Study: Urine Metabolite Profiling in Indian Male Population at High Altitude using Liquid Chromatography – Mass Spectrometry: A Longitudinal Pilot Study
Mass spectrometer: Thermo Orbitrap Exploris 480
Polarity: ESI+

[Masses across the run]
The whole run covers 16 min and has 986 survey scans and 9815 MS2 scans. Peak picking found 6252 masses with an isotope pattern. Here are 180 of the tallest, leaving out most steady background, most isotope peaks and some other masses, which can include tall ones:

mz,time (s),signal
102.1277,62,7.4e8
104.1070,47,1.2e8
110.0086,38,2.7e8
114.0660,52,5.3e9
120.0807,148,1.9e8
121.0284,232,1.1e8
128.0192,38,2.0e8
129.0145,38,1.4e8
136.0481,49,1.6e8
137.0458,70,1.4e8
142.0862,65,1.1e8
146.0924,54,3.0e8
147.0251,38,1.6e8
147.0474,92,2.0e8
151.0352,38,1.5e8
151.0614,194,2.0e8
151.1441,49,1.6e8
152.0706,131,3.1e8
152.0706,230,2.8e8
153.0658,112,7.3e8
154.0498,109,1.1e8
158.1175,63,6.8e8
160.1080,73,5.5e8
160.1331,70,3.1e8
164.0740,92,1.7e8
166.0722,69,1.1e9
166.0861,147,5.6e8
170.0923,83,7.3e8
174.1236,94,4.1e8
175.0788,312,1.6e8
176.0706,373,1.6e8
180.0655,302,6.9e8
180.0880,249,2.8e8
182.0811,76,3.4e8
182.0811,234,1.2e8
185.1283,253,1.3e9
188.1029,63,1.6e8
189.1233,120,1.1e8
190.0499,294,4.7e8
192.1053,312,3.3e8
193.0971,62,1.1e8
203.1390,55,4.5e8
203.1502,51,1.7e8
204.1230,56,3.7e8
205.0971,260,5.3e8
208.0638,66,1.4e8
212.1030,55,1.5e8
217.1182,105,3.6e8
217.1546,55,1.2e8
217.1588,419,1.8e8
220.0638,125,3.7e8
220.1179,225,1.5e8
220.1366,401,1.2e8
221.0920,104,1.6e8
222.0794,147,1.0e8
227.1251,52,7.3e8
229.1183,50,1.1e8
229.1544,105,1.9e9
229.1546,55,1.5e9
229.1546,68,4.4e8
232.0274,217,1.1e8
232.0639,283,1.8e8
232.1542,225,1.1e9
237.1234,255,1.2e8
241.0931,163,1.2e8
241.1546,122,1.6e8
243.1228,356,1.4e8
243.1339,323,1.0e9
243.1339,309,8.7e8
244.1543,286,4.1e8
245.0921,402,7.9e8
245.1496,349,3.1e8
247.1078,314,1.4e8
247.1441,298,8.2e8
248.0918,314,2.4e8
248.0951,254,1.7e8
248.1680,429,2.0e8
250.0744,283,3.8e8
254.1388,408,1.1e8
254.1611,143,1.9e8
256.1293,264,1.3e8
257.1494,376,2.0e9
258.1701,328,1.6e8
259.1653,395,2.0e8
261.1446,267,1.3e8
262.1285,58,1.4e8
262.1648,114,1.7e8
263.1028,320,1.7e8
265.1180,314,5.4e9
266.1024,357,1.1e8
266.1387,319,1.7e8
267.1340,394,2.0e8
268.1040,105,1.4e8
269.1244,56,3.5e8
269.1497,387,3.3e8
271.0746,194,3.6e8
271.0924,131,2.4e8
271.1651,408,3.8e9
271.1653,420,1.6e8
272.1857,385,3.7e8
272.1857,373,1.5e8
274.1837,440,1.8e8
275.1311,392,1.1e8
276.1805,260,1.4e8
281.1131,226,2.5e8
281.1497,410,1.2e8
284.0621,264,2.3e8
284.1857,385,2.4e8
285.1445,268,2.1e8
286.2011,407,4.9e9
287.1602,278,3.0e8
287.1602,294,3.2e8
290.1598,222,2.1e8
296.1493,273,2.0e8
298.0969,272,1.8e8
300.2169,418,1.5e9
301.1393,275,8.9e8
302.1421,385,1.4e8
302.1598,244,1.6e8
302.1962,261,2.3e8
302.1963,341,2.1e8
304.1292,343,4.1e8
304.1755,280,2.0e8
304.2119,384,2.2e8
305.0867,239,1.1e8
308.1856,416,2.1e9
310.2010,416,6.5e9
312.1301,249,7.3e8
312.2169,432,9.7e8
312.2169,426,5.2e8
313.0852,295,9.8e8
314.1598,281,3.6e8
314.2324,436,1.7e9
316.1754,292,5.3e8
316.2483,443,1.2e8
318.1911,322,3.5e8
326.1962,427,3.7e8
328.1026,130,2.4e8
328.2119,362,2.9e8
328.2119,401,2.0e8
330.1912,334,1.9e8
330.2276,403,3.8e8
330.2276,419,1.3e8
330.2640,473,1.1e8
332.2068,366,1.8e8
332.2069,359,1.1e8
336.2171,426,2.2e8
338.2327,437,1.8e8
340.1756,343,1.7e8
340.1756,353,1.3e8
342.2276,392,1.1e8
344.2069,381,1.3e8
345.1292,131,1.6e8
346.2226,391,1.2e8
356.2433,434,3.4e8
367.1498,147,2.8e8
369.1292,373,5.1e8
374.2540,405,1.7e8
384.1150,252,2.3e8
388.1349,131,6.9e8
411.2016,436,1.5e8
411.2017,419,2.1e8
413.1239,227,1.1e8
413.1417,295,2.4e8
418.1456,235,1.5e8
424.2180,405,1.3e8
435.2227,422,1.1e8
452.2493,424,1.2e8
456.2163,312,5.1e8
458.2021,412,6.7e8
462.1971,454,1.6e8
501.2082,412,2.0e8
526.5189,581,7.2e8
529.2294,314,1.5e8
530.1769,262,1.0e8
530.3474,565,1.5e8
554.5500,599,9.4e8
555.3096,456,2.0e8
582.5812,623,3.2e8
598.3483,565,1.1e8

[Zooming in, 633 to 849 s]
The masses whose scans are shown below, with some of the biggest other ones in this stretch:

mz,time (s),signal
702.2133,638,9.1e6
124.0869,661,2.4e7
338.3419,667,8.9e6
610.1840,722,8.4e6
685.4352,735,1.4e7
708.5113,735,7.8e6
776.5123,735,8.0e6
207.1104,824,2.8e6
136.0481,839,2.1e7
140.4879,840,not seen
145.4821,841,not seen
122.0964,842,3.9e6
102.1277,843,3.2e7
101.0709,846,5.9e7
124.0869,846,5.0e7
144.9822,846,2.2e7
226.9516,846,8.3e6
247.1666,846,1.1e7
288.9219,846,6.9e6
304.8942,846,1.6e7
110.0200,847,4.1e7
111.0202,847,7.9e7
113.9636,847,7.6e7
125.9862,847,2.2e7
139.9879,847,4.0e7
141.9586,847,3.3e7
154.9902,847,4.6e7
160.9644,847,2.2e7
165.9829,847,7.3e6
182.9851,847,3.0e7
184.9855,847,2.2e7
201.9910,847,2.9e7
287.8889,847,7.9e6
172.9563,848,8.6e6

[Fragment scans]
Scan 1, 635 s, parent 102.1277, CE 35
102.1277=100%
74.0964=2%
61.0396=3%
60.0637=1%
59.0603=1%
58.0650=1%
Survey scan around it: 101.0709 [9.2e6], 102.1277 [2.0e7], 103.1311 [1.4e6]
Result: Composition C6H16N+; not identified further.

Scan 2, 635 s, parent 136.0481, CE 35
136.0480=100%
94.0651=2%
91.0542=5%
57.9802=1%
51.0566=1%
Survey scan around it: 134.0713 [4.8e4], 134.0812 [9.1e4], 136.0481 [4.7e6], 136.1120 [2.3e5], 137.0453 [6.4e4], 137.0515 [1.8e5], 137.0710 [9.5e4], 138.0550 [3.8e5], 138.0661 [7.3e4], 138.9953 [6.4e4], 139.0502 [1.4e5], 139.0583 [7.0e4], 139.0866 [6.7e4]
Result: Composition C4H7N3NaO+; not identified further. Another ion of the same compound would help confirm this.

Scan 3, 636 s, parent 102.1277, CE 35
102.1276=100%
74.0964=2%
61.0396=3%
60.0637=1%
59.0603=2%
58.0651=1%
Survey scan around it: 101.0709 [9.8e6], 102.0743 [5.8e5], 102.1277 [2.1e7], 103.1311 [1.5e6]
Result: Composition C6H16N+; not identified further.

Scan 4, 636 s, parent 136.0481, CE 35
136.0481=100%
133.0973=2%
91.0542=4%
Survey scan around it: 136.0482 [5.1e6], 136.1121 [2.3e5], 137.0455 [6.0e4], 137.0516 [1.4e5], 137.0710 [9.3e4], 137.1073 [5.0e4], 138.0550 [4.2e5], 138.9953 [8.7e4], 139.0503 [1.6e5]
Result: Composition C4H7N3NaO+; not identified further. Another ion of the same compound would help confirm this.

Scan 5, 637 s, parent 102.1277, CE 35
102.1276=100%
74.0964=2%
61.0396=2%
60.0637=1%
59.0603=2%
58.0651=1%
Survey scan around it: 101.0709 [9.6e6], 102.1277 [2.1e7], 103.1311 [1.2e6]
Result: Composition C6H16N+; not identified further.

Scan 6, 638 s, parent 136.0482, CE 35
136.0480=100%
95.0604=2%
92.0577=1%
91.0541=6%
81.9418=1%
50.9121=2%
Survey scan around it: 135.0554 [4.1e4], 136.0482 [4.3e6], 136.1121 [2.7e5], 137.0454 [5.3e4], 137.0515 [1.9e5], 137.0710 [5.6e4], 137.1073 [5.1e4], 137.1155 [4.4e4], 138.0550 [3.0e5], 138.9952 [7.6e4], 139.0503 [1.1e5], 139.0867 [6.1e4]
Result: Composition C4H7N3NaO+; not identified further. Another ion of the same compound would help confirm this.

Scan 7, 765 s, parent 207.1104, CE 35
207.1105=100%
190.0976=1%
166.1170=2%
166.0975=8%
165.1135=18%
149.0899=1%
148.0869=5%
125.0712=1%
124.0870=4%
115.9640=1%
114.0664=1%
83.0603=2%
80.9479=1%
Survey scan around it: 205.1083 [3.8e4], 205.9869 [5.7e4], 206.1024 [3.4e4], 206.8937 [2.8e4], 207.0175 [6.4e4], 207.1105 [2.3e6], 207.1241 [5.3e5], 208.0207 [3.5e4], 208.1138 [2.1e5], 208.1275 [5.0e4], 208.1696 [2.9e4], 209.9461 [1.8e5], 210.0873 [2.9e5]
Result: By mass alone: 166.0975 C8H12N3O+, 165.1135 C8H13N4+, 148.0869 C8H10N3+, 83.0603 C4H7N2+.

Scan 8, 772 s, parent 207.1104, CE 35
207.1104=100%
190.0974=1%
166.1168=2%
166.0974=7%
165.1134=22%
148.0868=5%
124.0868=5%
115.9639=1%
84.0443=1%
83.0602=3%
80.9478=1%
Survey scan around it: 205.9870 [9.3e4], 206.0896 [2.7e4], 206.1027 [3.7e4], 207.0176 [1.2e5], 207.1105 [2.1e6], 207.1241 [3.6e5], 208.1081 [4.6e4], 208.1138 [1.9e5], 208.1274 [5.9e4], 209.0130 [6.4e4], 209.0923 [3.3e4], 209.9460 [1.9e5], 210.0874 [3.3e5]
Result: By mass alone: 166.0974 C8H12N3O+, 165.1134 C8H13N4+, 148.0868 C8H10N3+, 83.0602 C4H7N2+.

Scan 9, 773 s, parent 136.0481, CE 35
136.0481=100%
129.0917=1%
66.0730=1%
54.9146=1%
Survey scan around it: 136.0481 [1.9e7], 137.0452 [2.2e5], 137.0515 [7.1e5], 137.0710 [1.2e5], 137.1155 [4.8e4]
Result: Composition C4H7N3NaO+; not identified further. Another ion of the same compound would help confirm this.

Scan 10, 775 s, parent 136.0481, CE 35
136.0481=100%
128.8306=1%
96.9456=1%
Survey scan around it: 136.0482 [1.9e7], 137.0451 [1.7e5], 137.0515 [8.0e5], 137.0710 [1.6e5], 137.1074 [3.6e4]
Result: Composition C4H7N3NaO+; not identified further. Another ion of the same compound would help confirm this.

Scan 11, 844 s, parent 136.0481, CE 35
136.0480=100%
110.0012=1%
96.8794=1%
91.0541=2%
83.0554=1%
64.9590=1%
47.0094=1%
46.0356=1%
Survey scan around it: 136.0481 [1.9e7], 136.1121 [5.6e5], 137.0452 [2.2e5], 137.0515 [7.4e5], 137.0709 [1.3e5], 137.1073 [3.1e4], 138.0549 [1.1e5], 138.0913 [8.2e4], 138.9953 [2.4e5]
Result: Composition C4H7N3NaO+; not identified further. Another ion of the same compound would help confirm this.

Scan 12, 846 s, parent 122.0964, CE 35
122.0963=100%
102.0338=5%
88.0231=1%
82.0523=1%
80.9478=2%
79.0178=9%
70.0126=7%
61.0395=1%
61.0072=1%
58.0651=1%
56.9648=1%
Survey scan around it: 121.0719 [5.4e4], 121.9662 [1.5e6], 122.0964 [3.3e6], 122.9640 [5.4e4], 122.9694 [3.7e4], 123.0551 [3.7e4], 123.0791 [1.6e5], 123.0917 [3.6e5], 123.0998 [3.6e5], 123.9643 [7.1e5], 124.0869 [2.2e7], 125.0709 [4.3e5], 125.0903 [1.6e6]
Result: Tentative composition C8H12N+. The call may need more than this one scan.

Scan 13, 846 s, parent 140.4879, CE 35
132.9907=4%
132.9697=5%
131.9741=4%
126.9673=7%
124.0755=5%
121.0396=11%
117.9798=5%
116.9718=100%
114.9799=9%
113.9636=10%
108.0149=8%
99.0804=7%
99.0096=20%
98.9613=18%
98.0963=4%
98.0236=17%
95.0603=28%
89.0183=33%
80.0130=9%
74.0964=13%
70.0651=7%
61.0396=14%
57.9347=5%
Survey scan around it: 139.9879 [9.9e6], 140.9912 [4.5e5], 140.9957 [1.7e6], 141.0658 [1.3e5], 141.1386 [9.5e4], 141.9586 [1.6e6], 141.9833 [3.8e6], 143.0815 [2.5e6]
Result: No confident match or formula.

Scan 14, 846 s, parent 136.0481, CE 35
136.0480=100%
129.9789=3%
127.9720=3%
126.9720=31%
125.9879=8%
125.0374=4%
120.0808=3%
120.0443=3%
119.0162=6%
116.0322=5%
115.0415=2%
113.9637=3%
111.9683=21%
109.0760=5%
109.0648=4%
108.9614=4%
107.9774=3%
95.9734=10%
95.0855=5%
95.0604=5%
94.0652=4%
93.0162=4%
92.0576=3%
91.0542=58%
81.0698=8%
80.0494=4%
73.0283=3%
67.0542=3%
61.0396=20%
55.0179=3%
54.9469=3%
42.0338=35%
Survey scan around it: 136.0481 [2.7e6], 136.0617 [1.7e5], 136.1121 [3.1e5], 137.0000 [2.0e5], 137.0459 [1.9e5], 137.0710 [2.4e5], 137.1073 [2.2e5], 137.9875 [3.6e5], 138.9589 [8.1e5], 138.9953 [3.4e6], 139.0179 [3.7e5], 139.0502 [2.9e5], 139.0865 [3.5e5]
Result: Composition C4H7N3NaO+; not identified further. Another ion of the same compound would help confirm this.

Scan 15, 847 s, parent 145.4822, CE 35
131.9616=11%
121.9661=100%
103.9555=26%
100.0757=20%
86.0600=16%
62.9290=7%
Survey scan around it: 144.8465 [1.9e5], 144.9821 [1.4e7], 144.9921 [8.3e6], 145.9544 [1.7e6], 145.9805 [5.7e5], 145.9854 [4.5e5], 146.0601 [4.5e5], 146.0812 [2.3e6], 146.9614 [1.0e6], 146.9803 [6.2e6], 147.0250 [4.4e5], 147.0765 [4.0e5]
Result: Not annotated.

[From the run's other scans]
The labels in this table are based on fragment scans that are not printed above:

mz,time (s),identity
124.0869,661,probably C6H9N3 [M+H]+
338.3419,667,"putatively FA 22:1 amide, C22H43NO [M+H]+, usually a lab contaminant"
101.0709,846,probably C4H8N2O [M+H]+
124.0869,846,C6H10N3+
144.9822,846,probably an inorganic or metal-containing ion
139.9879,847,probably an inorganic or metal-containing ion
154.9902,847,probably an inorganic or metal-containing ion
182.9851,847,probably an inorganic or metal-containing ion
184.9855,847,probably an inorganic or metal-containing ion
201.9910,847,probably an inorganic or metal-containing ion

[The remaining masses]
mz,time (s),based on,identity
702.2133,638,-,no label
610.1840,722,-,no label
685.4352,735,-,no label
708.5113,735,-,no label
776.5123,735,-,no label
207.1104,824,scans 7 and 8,no label
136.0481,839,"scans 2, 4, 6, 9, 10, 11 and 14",probably C4H7N3NaO+
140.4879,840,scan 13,no label
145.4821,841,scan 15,no label
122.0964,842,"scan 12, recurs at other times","tentatively C8H12N+ (perhaps background, or a peak's tail)"
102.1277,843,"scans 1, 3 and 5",probably C6H16N+
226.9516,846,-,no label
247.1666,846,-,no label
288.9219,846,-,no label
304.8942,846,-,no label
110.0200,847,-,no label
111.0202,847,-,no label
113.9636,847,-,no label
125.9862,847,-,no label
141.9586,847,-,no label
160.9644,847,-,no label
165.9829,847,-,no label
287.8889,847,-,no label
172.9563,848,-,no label